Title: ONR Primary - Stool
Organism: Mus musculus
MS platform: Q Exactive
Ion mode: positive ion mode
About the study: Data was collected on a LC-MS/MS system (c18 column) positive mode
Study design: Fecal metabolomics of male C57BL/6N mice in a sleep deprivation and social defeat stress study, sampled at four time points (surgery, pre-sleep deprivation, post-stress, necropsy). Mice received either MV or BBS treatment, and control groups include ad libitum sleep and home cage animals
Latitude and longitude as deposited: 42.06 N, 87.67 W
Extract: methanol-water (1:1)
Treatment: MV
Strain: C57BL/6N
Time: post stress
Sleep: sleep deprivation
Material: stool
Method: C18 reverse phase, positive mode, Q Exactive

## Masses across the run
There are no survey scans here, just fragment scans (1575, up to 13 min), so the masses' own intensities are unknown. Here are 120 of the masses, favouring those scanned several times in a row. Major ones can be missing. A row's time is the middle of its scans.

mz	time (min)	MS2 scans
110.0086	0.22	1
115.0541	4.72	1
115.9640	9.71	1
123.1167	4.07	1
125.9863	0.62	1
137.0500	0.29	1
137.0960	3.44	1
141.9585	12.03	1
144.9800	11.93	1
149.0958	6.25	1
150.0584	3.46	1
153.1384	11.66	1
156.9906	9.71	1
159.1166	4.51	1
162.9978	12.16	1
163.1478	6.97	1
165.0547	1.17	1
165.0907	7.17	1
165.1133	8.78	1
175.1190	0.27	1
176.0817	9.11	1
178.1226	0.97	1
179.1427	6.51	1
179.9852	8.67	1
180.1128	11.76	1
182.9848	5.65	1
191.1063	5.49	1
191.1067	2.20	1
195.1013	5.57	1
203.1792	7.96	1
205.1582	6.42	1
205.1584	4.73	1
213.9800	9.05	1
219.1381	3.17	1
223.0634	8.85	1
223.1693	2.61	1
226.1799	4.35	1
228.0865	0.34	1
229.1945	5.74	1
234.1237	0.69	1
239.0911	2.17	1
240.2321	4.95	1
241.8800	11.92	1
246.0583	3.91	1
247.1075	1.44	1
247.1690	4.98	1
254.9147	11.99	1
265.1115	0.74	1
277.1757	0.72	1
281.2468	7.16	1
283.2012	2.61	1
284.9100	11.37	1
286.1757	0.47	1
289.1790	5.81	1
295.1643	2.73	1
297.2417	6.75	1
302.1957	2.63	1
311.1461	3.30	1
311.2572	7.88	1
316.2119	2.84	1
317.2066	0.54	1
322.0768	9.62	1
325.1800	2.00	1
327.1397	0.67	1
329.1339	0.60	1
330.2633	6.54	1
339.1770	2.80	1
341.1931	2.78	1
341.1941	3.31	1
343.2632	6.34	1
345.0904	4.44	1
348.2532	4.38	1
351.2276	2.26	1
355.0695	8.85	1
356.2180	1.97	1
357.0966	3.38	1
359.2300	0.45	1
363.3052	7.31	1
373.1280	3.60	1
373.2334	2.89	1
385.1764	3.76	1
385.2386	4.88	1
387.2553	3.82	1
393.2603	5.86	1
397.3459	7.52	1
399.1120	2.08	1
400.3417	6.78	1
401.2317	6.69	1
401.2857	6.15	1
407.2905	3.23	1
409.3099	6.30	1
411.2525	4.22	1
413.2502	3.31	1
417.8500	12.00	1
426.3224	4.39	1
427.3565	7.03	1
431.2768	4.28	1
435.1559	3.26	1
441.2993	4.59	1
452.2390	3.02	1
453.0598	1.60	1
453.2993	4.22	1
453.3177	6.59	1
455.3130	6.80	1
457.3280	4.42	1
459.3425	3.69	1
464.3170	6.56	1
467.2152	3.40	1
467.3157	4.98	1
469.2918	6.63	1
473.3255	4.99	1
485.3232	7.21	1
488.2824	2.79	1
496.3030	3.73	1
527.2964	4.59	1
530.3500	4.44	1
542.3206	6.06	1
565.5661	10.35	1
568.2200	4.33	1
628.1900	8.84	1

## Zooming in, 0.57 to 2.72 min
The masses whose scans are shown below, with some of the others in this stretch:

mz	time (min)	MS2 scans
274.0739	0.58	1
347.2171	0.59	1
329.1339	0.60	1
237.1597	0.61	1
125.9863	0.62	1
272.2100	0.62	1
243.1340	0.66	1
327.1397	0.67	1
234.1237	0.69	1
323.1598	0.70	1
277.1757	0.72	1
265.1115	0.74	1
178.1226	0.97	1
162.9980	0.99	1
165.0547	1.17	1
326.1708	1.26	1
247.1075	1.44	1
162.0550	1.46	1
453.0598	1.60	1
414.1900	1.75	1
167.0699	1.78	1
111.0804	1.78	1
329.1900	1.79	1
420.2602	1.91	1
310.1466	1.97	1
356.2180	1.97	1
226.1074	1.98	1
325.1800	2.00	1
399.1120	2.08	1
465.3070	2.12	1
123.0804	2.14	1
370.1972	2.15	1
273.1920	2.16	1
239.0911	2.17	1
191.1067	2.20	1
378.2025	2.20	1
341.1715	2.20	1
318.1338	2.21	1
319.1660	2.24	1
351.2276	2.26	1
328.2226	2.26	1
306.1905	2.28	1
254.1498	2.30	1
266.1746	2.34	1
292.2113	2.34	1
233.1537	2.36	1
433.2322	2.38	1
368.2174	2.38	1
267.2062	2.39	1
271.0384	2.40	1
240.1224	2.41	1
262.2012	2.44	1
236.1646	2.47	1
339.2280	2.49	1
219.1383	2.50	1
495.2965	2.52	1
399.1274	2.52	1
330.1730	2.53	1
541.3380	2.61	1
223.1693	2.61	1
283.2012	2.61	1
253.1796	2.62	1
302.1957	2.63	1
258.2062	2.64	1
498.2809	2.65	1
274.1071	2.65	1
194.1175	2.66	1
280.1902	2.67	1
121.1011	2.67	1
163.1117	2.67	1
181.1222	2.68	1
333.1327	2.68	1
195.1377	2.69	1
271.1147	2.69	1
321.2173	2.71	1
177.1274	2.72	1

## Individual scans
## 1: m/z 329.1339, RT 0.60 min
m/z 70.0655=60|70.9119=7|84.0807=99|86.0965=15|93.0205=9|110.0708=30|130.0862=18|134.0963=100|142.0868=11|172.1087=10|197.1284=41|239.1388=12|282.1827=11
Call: Composition C14H21N2O7+; not identified further. This ion alone may not settle the call. (p = 0.94).
Peak assignments: 239.1388 = C12H19N2O3+ (C2H2O4 lost); 197.1284 = C10H17N2O2+ (C4H4O5 lost); 142.0868 = C7H12NO2+ (C7H9NO5 lost); 134.0963 = C9H12N+ (C5H9NO7 lost); 130.0862 = C6H12NO2+ (C8H9NO5 lost); 86.0965 = C5H12N+; 84.0807 = C5H10N+; 70.0655 = C4H8N+

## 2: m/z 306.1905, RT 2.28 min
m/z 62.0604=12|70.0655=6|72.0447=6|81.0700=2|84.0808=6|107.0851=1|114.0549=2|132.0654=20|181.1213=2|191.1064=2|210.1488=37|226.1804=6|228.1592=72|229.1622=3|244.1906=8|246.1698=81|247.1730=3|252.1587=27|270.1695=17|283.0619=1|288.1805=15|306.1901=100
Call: Ion C14H28NO6+, likely [M+H]+ of C14H27NO6; structure open. (p = 0.99).
Peak assignments: 306.1901 = precursor; 288.1805 = C14H26NO5+ (H2O lost); 270.1695 = C14H24NO4+ (2 H2O lost); 252.1587 = C14H22NO3+ (3 H2O lost); 246.1698 = C12H24NO4+ (C2H4O2 lost); 244.1906 = C13H26NO3+ (CH2O3 lost); 228.1592 = C12H22NO3+ (C2H6O3 lost); 226.1804 = C13H24NO2+ (CH4O4 lost); 210.1488 = C12H20NO2+; 132.0654 = C5H10NO3+ (C9H18O3 lost); 84.0808 = C5H10N+; 72.0447 = C3H6NO+; 70.0655 = C4H8N+; 62.0604 = C2H8NO+

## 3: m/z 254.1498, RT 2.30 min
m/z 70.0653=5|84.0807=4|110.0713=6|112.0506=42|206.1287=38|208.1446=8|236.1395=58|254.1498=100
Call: Ion C12H20N3O3+, likely [M+H]+ of C12H19N3O3; structure open. (p = 0.72).
Peak assignments: 254.1498 = precursor; 236.1395 = C12H18N3O2+ (H2O lost); 208.1446 = C11H18N3O+ (CH2O2 lost); 206.1287 = C11H16N3O+ (CH4O2 lost); 112.0506 = C4H6N3O+ (C8H14O2 lost); 110.0713 = C5H8N3+ (C7H12O3 lost); 84.0807 = C5H10N+ (C7H10N2O3 lost); 70.0653 = C4H8N+ (C8H12N2O3 lost)

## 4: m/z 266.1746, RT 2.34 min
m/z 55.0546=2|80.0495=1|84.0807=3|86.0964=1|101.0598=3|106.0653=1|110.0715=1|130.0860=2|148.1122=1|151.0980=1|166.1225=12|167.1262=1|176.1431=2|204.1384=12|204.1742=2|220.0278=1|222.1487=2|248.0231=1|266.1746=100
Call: Composition C15H24NO3+; not identified further. (p = 0.99).
Peak assignments: 266.1746 = precursor; 222.1487 = C13H20NO2+ (C2H4O lost); 204.1742 = C14H22N+ (CH2O3 lost); 204.1384 = C13H18NO+ (C2H6O2 lost); 176.1431 = C12H18N+ (C3H6O3 lost); 166.1225 = C10H16NO+ (C5H8O2 lost); 148.1122 = C10H14N+ (C5H10O3 lost); 130.0860 = C6H12NO2+ (C9H12O lost); 106.0653 = C7H8N+ (C8H16O3 lost); 101.0598 = C5H9O2+ (C10H15NO lost); 86.0964 = C5H12N+ (C10H12O3 lost); 84.0807 = C5H10N+ (C10H14O3 lost); 80.0495 = C5H6N+ (C10H18O3 lost); 55.0546 = C4H7+

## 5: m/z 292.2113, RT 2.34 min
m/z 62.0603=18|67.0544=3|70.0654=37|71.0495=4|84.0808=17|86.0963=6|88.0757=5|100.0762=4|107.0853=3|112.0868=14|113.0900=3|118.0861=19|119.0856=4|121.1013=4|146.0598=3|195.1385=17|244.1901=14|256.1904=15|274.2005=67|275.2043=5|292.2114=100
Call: Ion C14H30NO5+, likely [M+H]+ of C14H29NO5; structure open. (p = 0.91).
Peak assignments: 292.2114 = precursor; 274.2005 = C14H28NO4+ (H2O lost); 256.1904 = C14H26NO3+ (2 H2O lost); 244.1901 = C13H26NO3+ (CH4O2 lost); 195.1385 = C12H19O2+; 121.1013 = C9H13+; 119.0856 = C9H11+; 118.0861 = C5H12NO2+ (C9H18O3 lost); 107.0853 = C8H11+; 100.0762 = C5H10NO+ (C9H20O4 lost); 88.0757 = C4H10NO+; 86.0963 = C5H12N+; 84.0808 = C5H10N+; 71.0495 = C4H7O+; 70.0654 = C4H8N+; 67.0544 = C5H7+; 62.0603 = C2H8NO+

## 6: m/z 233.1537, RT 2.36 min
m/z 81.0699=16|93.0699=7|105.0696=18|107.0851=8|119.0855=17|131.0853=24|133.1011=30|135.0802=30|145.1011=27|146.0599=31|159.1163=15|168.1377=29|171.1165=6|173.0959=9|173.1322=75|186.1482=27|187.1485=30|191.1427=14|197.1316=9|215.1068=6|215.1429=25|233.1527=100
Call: Composition C15H21O2+; not identified further. (p = 1.00).
Peak assignments: 233.1527 = precursor; 215.1429 = C15H19O+ (H2O lost); 197.1316 = C15H17+ (2 H2O lost); 191.1427 = C13H19O+ (C2H2O lost); 187.1485 = C14H19+ (CH2O2 lost); 173.1322 = C13H17+ (C2H4O2 lost); 173.0959 = C12H13O+ (C3H8O lost); 171.1165 = C13H15+ (C2H6O2 lost); 159.1163 = C12H15+ (C3H6O2 lost); 145.1011 = C11H13+ (C4H8O2 lost); 135.0802 = C9H11O+ (C6H10O lost); 133.1011 = C10H13+ (C5H8O2 lost); 131.0853 = C10H11+ (C5H10O2 lost); 119.0855 = C9H11+ (C6H10O2 lost); 107.0851 = C8H11+ (C7H10O2 lost); 105.0696 = C8H9+ (C7H12O2 lost); 93.0699 = C7H9+ (C8H12O2 lost); 81.0699 = C6H9+ (C9H12O2 lost)

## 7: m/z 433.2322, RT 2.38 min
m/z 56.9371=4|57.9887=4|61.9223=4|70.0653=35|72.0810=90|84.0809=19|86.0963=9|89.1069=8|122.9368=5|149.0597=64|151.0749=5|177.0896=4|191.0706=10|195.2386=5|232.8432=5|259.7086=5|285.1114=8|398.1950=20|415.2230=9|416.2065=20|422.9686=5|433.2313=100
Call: Composition C23H33N2O6+; not identified further. (p = 0.99).
Peak assignments: 433.2313 = precursor; 416.2065 = C23H30NO6+ (NH3 lost); 415.2230 = C23H31N2O5+ (H2O lost); 398.1950 = C23H28NO5+ (H2O + NH3 lost); 285.1114 = C17H17O4+ (C6H16N2O2 lost); 191.0706 = C11H11O3+; 151.0749 = C9H11O2+; 149.0597 = C9H9O2+; 89.1069 = C4H13N2+; 86.0963 = C5H12N+; 84.0809 = C5H10N+; 72.0810 = C4H10N+; 70.0653 = C4H8N+

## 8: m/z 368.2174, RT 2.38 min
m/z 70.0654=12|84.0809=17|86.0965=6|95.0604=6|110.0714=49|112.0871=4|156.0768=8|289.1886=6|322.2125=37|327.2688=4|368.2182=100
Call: Ion C18H30N3O5+, likely [M+H]+ of C18H29N3O5; structure open. (p = 0.95).
Structure candidates for C18H29N3O5 [M+H]+, most likely first: O=C(O)CCCCCCCCCCC(=O)NC(Cc1cnc[nH]1)C(=O)O (in silico), p=21%; none of these, p=79%
Peak assignments: 368.2182 = precursor; 322.2125 = C17H28N3O3+ (CH2O2 lost); 156.0768 = C6H10N3O2+; 112.0871 = C5H10N3+; 110.0714 = C5H8N3+; 95.0604 = C5H7N2+; 86.0965 = C5H12N+; 84.0809 = C5H10N+; 70.0654 = C4H8N+

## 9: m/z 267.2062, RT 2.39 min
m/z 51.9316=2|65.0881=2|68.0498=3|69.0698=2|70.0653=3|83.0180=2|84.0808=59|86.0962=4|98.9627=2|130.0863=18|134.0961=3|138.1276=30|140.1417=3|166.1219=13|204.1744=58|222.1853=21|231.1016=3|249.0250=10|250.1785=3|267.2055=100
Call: Composition C15H27N2O2+; not identified further. (p = 0.99).
Peak assignments: 267.2055 = precursor; 222.1853 = C14H24NO+ (CH3NO lost); 204.1744 = C14H22N+ (CH5NO2 lost); 166.1219 = C10H16NO+ (C5H11NO lost); 138.1276 = C9H16N+ (C6H11NO2 lost); 134.0961 = C9H12N+ (C6H15NO2 lost); 130.0863 = C6H12NO2+ (C9H15N lost); 86.0962 = C5H12N+ (C10H15NO2 lost); 84.0808 = C5H10N+ (C10H17NO2 lost); 70.0653 = C4H8N+ (C11H19NO2 lost); 68.0498 = C4H6N+ (C11H21NO2 lost)

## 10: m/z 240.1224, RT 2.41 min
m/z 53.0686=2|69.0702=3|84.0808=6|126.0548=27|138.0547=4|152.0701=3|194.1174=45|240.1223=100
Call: Ion C12H18NO4+, likely [M+H]+ of C12H17NO4; structure open. (p = 0.99). Class: Carboxylic acids and derivatives.
Structure candidates for C12H17NO4 [M+H]+, most likely first: Cc1c(O)c(=O)ccn1C(CC(C)C)C(=O)O, p=14%; Cc1cc(O)cc(=O)n1C(CC(C)C)C(=O)O, p=10%; CCC(C)C(C(=O)O)n1ccc(=O)c(O)c1C, p=4%; none of these, p=72%
Peak assignments: 240.1223 = precursor; 194.1174 = C11H16NO2+ (CH2O2 lost); 152.0701 = C8H10NO2+ (C4H8O2 lost); 138.0547 = C7H8NO2+ (C5H10O2 lost); 126.0548 = C6H8NO2+ (C6H10O2 lost); 84.0808 = C5H10N+ (C7H8O4 lost); 69.0702 = C5H9+ (C7H9NO4 lost)

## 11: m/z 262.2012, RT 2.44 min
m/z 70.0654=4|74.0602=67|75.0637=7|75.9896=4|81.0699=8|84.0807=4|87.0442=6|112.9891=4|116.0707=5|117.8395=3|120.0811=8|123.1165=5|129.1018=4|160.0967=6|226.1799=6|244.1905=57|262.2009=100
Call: Ion C13H28NO4+, likely [M+H]+ of C13H27NO4; structure open. (p = 0.84).
Peak assignments: 262.2009 = precursor; 244.1905 = C13H26NO3+ (H2O lost); 226.1799 = C13H24NO2+ (2 H2O lost); 160.0967 = C7H14NO3+ (C6H14O lost); 123.1165 = C9H15+; 120.0811 = C8H10N+; 116.0707 = C5H10NO2+ (C8H18O2 lost); 87.0442 = C4H7O2+ (C9H21NO2 lost); 84.0807 = C5H10N+ (C8H18O4 lost); 81.0699 = C6H9+; 74.0602 = C3H8NO+ (C10H20O3 lost); 70.0654 = C4H8N+ (C9H20O4 lost)

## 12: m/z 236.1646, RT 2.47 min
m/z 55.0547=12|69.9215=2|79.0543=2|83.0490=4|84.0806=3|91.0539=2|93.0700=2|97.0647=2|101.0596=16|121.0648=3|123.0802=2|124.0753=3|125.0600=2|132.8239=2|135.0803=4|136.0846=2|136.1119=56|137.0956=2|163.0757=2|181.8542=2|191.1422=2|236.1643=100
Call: Composition C14H22NO2+; not identified further. (p = 1.00).
Peak assignments: 236.1643 = precursor; 136.1119 = C9H14N+ (C5H8O2 lost); 135.0803 = C9H11O+ (C5H11NO lost); 124.0753 = C7H10NO+ (C7H12O lost); 121.0648 = C8H9O+ (C6H13NO lost); 101.0596 = C5H9O2+ (C9H13N lost); 93.0700 = C7H9+ (C7H13NO2 lost); 84.0806 = C5H10N+ (C9H12O2 lost); 83.0490 = C5H7O+ (C9H15NO lost); 55.0547 = C4H7+ (C10H15NO2 lost)

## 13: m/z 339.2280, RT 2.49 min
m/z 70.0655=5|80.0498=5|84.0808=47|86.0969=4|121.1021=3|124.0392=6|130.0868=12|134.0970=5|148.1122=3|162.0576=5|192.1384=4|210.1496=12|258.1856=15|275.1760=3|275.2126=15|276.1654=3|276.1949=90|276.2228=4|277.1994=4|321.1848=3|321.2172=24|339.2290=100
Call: Tentative composition C18H31N2O4+. (p = 0.64).
Structure candidates for C18H30N2O4 [M+H]+, most likely first: NC(CCCCn1cccc1CCCCCCCC(=O)O)C(=O)O (in silico), p=16%; none of these, p=84%
Peak assignments: 339.2290 = precursor; 321.2172 = C18H29N2O3+ (H2O lost); 276.1949 = C17H26NO2+ (CH5NO2 lost); 275.2126 = C17H27N2O+ (CH2O2 + H2O lost); 258.1856 = C17H24NO+; 210.1496 = C12H20NO2+ (C6H11NO2 lost); 192.1384 = C12H18NO+ (C6H13NO3 lost); 134.0970 = C9H12N+; 130.0868 = C6H12NO2+; 124.0392 = C6H6NO2+; 86.0969 = C5H12N+; 84.0808 = C5H10N+; 80.0498 = C5H6N+; 70.0655 = C4H8N+

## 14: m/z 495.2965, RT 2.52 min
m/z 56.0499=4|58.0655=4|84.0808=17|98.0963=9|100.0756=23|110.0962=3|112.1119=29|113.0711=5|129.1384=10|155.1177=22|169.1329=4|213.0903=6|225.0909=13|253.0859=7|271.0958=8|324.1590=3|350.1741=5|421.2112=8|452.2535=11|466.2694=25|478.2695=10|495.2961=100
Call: Ion C28H39N4O4+, likely [M+H]+ of C28H38N4O4; structure open. (p = 0.99). Class: Macrolactams.
Structure candidates for C28H38N4O4 [M+H]+, most likely first: O=C1CC2NCCCNCCCCN(CCCN1)C(=O)CCc1ccc(O)c(c1)Oc1ccc2cc1 (in silico), p=18%; none of these, p=82%
Peak assignments: 495.2961 = precursor; 478.2695 = C28H36N3O4+ (NH3 lost); 466.2694 = C27H36N3O4+ (CH3N lost); 452.2535 = C26H34N3O4+ (C2H5N lost); 421.2112 = C25H29N2O4+ (C3H10N2 lost); 350.1741 = C22H24NO3+ (C6H15N3O lost); 324.1590 = C20H22NO3+ (C8H17N3O lost); 271.0958 = C16H15O4+; 253.0859 = C16H13O3+; 225.0909 = C15H13O2+; 213.0903 = C14H13O2+; 169.1329 = C9H17N2O+; 155.1177 = C8H15N2O+; 129.1384 = C7H17N2+; 113.0711 = C5H9N2O+; 112.1119 = C7H14N+; 110.0962 = C7H12N+; 100.0756 = C5H10NO+; 98.0963 = C6H12N+; 84.0808 = C5H10N+; 58.0655 = C3H8N+; 56.0499 = C3H6N+

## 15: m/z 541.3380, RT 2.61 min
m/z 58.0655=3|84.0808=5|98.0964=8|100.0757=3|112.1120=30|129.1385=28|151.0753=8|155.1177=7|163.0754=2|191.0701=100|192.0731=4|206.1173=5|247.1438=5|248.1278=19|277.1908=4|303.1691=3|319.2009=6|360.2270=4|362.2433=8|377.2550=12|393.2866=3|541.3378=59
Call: Ion C30H45N4O5+, likely [M+H]+ of C30H44N4O5; structure open. (p = 0.90).
Peak assignments: 541.3378 = precursor; 377.2550 = C20H33N4O3+ (C10H12O2 lost); 362.2433 = C20H32N3O3+ (C10H13NO2 lost); 319.2009 = C18H27N2O3+; 277.1908 = C16H25N2O2+; 248.1278 = C14H18NO3+; 247.1438 = C14H19N2O2+; 206.1173 = C12H16NO2+; 191.0701 = C11H11O3+; 155.1177 = C8H15N2O+; 151.0753 = C9H11O2+; 129.1385 = C7H17N2+; 112.1120 = C7H14N+; 98.0964 = C6H12N+; 84.0808 = C5H10N+

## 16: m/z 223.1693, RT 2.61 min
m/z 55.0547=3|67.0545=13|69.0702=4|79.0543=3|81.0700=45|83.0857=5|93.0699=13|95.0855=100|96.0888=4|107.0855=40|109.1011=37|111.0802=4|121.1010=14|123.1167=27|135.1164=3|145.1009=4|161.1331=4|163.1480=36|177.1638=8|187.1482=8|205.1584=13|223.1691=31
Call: Composition C14H23O2+; not identified further. (p = 1.00).
Peak assignments: 223.1691 = precursor; 205.1584 = C14H21O+ (H2O lost); 187.1482 = C14H19+ (2 H2O lost); 177.1638 = C13H21+ (CH2O2 lost); 163.1480 = C12H19+ (C2H4O2 lost); 161.1331 = C12H17+ (C2H6O2 lost); 123.1167 = C9H15+ (C5H8O2 lost); 121.1010 = C9H13+ (C5H10O2 lost); 109.1011 = C8H13+ (C6H10O2 lost); 107.0855 = C8H11+ (C6H12O2 lost); 95.0855 = C7H11+ (C7H12O2 lost); 93.0699 = C7H9+ (C7H14O2 lost); 83.0857 = C6H11+ (C8H12O2 lost); 81.0700 = C6H9+ (C8H14O2 lost); 69.0702 = C5H9+ (C9H14O2 lost); 67.0545 = C5H7+ (C9H16O2 lost)

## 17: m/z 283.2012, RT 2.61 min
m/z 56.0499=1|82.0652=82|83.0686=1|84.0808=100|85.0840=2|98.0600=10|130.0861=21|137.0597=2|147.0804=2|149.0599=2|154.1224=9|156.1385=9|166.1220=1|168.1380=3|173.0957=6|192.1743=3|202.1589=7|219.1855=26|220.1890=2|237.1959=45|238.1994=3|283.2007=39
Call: Composition C15H27N2O3+; not identified further. (p = 0.96). Class: Carboxylic acids and derivatives.
Peak assignments: 283.2007 = precursor; 237.1959 = C14H25N2O+ (CH2O2 lost); 219.1855 = C14H23N2+ (CH2O2 + H2O lost); 202.1589 = C14H20N+; 173.0957 = C12H13O+; 156.1385 = C9H18NO+ (C6H9NO2 lost); 154.1224 = C9H16NO+ (C6H11NO2 lost); 130.0861 = C6H12NO2+ (C9H15NO lost); 98.0600 = C5H8NO+ (C10H19NO2 lost); 84.0808 = C5H10N+ (C10H17NO3 lost); 82.0652 = C5H8N+

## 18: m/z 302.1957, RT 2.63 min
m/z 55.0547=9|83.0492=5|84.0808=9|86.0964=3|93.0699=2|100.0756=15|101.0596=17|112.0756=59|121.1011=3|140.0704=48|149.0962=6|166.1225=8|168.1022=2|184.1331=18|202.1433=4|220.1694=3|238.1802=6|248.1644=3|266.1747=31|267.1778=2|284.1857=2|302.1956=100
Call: Ion C15H28NO5+, likely [M+H]+ of C15H27NO5; structure open. (p = 0.92).
Peak assignments: 302.1956 = precursor; 266.1747 = C15H24NO3+ (2 H2O lost); 248.1644 = C15H22NO2+ (3 H2O lost); 238.1802 = C14H24NO2+ (CH2O2 + H2O lost); 220.1694 = C14H22NO+; 202.1433 = C10H20NO3+ (C5H8O2 lost); 184.1331 = C10H18NO2+ (C5H10O3 lost); 166.1225 = C10H16NO+ (C5H12O4 lost); 149.0962 = C10H13O+; 140.0704 = C7H10NO2+ (C8H18O3 lost); 121.1011 = C9H13+ (C6H15NO5 lost); 112.0756 = C6H10NO+ (C9H18O4 lost); 101.0596 = C5H9O2+; 100.0756 = C5H10NO+; 93.0699 = C7H9+; 86.0964 = C5H12N+; 84.0808 = C5H10N+; 83.0492 = C5H7O+; 55.0547 = C4H7+

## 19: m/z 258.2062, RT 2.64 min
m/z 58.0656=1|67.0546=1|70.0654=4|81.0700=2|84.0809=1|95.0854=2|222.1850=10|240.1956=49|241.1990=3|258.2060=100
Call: Ion C14H28NO3+, likely [M+H]+ of C14H27NO3; structure open. (p = 0.95).
Structure candidates for C14H27NO3 [M+H]+, most likely first: CC1NC(CCCCCCCC(=O)O)CCC1O, p=21%; none of these, p=79%
Peak assignments: 258.2060 = precursor; 240.1956 = C14H26NO2+ (H2O lost); 222.1850 = C14H24NO+ (2 H2O lost); 95.0854 = C7H11+ (C7H17NO3 lost); 81.0700 = C6H9+ (C8H19NO3 lost); 70.0654 = C4H8N+ (C10H20O3 lost)

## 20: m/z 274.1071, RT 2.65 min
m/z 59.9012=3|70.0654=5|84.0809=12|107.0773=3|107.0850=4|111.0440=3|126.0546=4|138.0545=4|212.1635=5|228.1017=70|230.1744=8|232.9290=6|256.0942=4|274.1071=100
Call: Composition C15H16NO4+; not identified further. (p = 0.99).
Structure candidates for C15H15NO4 [M+H]+, most likely first: 2-[(1,4-dioxonaphthalen-2-yl)amino]-3-methylbutanoic acid, CC(C)C(NC1=CC(=O)c2ccccc2C1=O)C(=O)O, p=8%; Cc1cc(O)cc(=O)n1C(Cc1ccccc1)C(=O)O, p=4%; none of these, p=88%
Peak assignments: 274.1071 = precursor; 228.1017 = C14H14NO2+ (CH2O2 lost); 138.0545 = C7H8NO2+ (C8H8O2 lost); 126.0546 = C6H8NO2+ (C9H8O2 lost); 111.0440 = C6H7O2+ (C9H9NO2 lost); 107.0850 = C8H11+ (C7H5NO4 lost); 84.0809 = C5H10N+ (C10H6O4 lost); 70.0654 = C4H8N+

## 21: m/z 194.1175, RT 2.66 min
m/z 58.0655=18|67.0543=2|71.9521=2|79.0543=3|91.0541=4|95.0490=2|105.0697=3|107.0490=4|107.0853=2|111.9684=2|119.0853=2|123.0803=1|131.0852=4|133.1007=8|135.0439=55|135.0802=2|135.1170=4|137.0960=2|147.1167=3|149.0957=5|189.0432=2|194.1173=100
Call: Composition C11H16NO2+; not identified further. (p = 1.00).
Peak assignments: 194.1173 = precursor; 149.0957 = C10H13O+ (CH3NO lost); 135.1170 = C10H15+ (CHNO2 lost); 135.0439 = C8H7O2+ (C3H9N lost); 133.1007 = C10H13+ (CH3NO2 lost); 131.0852 = C10H11+ (CH5NO2 lost); 107.0490 = C7H7O+ (C4H9NO lost); 105.0697 = C8H9+ (C3H7NO2 lost); 91.0541 = C7H7+ (C4H9NO2 lost); 79.0543 = C6H7+ (C5H9NO2 lost); 58.0655 = C3H8N+ (C8H8O2 lost)

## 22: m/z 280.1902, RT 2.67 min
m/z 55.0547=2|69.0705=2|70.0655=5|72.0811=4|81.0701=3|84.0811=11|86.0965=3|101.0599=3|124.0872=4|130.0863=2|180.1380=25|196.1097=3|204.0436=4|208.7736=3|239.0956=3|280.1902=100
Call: Composition C16H26NO3+; not identified further. (p = 0.99).
Peak assignments: 280.1902 = precursor; 196.1097 = C11H16O3+•; 180.1380 = C11H18NO+ (C5H8O2 lost); 130.0863 = C6H12NO2+ (C10H14O lost); 101.0599 = C5H9O2+ (C11H17NO lost); 86.0965 = C5H12N+ (C11H14O3 lost); 84.0811 = C5H10N+ (C11H16O3 lost); 81.0701 = C6H9+ (C10H17NO3 lost); 72.0811 = C4H10N+; 70.0655 = C4H8N+; 69.0705 = C5H9+; 55.0547 = C4H7+

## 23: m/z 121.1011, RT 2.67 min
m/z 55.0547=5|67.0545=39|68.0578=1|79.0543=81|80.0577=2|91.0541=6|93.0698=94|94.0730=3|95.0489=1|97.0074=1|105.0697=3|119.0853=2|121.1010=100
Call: Composition C9H13+; not identified further. (p = 1.00).
Peak assignments: 121.1010 = precursor; 93.0698 = C7H9+ (C2H4 lost); 91.0541 = C7H7+ (C2H6 lost); 79.0543 = C6H7+ (C3H6 lost); 67.0545 = C5H7+ (C4H6 lost); 55.0547 = C4H7+ (C5H6 lost)

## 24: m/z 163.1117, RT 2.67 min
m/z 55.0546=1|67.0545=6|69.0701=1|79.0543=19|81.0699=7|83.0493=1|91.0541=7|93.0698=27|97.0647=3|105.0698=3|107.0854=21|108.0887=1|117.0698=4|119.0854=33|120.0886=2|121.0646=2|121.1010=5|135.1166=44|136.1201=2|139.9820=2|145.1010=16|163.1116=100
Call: Composition C11H15O+; not identified further. (p = 1.00).
Peak assignments: 163.1116 = precursor; 145.1010 = C11H13+ (H2O lost); 135.1166 = C10H15+ (CO lost); 121.1010 = C9H13+ (C2H2O lost); 119.0854 = C9H11+ (C2H4O lost); 117.0698 = C9H9+ (C2H6O lost); 107.0854 = C8H11+ (C3H4O lost); 105.0698 = C8H9+ (C3H6O lost); 97.0647 = C6H9O+ (C5H6 lost); 93.0698 = C7H9+ (C4H6O lost); 91.0541 = C7H7+ (C4H8O lost); 81.0699 = C6H9+ (C5H6O lost); 79.0543 = C6H7+ (C5H8O lost); 67.0545 = C5H7+ (C6H8O lost)

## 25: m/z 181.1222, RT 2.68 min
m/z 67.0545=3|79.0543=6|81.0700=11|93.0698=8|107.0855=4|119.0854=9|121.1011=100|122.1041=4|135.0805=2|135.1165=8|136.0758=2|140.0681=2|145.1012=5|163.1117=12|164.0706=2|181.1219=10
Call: Ion C11H17O2+, likely [M+H]+ of C11H16O2; structure open. (p = 0.90).
Peak assignments: 181.1219 = precursor; 163.1117 = C11H15O+ (H2O lost); 145.1012 = C11H13+ (2 H2O lost); 135.1165 = C10H15+ (CH2O2 lost); 121.1011 = C9H13+ (C2H4O2 lost); 119.0854 = C9H11+ (C2H6O2 lost); 107.0855 = C8H11+ (C3H6O2 lost); 93.0698 = C7H9+ (C4H8O2 lost); 81.0700 = C6H9+ (C5H8O2 lost); 79.0543 = C6H7+ (C5H10O2 lost)

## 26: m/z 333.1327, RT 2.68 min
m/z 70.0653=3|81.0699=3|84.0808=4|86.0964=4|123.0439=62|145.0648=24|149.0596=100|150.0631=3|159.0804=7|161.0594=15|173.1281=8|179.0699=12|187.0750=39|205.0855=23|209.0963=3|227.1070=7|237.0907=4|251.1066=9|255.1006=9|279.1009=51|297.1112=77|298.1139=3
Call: Composition C18H21O6+; not identified further. (p = 1.00).
Peak assignments: 297.1112 = C18H17O4+ (2 H2O lost); 279.1009 = C18H15O3+ (3 H2O lost); 255.1006 = C16H15O3+ (C2H6O3 lost); 251.1066 = C17H15O2+; 227.1070 = C15H15O2+ (C3H6O4 lost); 205.0855 = C12H13O3+ (C6H8O3 lost); 187.0750 = C12H11O2+ (C6H10O4 lost); 179.0699 = C10H11O3+ (C8H10O3 lost); 161.0594 = C10H9O2+ (C8H12O4 lost); 159.0804 = C11H11O+ (C7H10O5 lost); 149.0596 = C9H9O2+ (C9H12O4 lost); 145.0648 = C10H9O+ (C8H12O5 lost); 123.0439 = C7H7O2+

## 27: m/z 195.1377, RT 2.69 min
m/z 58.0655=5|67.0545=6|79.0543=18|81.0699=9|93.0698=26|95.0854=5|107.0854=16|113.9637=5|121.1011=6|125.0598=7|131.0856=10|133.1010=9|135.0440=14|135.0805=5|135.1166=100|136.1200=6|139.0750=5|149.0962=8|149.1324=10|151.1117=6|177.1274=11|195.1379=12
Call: Composition C12H19O2+; not identified further. (p = 1.00).
Peak assignments: 195.1379 = precursor; 177.1274 = C12H17O+ (H2O lost); 151.1117 = C10H15O+ (C2H4O lost); 149.1324 = C11H17+ (CH2O2 lost); 149.0962 = C10H13O+ (C2H6O lost); 139.0750 = C8H11O2+ (C4H8 lost); 135.1166 = C10H15+ (C2H4O2 lost); 135.0805 = C9H11O+ (C3H8O lost); 133.1010 = C10H13+ (C2H6O2 lost); 131.0856 = C10H11+; 125.0598 = C7H9O2+ (C5H10 lost); 121.1011 = C9H13+ (C3H6O2 lost); 107.0854 = C8H11+ (C4H8O2 lost); 95.0854 = C7H11+ (C5H8O2 lost); 93.0698 = C7H9+ (C5H10O2 lost); 81.0699 = C6H9+ (C6H10O2 lost); 79.0543 = C6H7+ (C6H12O2 lost); 67.0545 = C5H7+ (C7H12O2 lost)

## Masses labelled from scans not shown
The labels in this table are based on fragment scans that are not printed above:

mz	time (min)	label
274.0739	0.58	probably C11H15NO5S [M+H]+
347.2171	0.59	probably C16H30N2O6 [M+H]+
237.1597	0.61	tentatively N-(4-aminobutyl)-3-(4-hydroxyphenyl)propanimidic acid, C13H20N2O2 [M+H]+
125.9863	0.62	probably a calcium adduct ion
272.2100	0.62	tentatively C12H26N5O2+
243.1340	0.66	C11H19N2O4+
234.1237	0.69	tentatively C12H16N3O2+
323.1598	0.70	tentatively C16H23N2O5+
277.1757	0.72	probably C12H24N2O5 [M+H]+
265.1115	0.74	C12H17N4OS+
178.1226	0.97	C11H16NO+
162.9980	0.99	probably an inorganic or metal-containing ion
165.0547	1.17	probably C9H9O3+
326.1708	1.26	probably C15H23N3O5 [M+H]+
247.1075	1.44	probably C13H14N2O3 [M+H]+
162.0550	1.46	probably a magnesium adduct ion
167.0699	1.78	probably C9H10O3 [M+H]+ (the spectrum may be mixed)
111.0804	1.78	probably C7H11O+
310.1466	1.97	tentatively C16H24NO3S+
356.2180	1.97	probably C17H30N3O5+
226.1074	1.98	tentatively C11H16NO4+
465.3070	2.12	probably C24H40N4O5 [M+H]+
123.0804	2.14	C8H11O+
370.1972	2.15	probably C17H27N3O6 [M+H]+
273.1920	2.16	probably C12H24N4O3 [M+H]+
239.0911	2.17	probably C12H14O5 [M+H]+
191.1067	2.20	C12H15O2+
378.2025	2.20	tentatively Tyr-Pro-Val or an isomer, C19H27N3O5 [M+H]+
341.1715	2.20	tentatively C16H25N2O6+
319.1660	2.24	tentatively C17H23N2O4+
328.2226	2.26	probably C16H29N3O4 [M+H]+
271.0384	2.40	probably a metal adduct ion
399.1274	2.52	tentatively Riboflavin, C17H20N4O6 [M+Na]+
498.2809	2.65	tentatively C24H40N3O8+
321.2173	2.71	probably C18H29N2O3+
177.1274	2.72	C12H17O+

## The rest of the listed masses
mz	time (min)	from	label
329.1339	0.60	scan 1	probably C14H21N2O7+
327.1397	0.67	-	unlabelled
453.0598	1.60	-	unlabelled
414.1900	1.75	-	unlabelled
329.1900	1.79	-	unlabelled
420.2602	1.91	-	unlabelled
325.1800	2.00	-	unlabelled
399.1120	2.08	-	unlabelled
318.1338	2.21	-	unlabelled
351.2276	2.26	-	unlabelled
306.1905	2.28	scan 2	probably C14H27NO6 [M+H]+
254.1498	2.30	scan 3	probably C12H19N3O3 [M+H]+
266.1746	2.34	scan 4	C15H24NO3+
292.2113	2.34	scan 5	probably C14H29NO5 [M+H]+
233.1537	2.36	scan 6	C15H21O2+
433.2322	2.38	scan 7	C23H33N2O6+
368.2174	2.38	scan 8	probably C18H29N3O5 [M+H]+
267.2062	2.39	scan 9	C15H27N2O2+
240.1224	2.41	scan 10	probably C12H17NO4 [M+H]+
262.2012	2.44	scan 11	probably C13H27NO4 [M+H]+
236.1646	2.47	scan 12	C14H22NO2+
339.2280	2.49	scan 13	tentatively C18H31N2O4+
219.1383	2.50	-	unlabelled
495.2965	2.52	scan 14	probably C28H38N4O4 [M+H]+
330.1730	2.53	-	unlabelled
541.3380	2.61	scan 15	probably C30H44N4O5 [M+H]+
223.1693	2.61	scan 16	C14H23O2+
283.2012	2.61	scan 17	C15H27N2O3+
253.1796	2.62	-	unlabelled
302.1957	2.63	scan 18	probably C15H27NO5 [M+H]+
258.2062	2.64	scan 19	probably C14H27NO3 [M+H]+
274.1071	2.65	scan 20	C15H16NO4+
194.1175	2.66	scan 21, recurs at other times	C11H16NO2+ (perhaps background, or a peak's tail)
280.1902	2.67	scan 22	C16H26NO3+
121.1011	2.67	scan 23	C9H13+
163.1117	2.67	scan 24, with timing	probably [M+H-H2O]+ of the molecule that gives 181.1222 (C11H16O2)
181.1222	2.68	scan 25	probably C11H16O2 [M+H]+
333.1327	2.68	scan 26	C18H21O6+
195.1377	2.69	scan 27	C12H19O2+
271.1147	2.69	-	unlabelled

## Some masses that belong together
- At 2.68 min, 2 masses probably come from one molecule, C11H16O2: 181.1222 [M+H]+ and 163.1117 [M+H-H2O]+.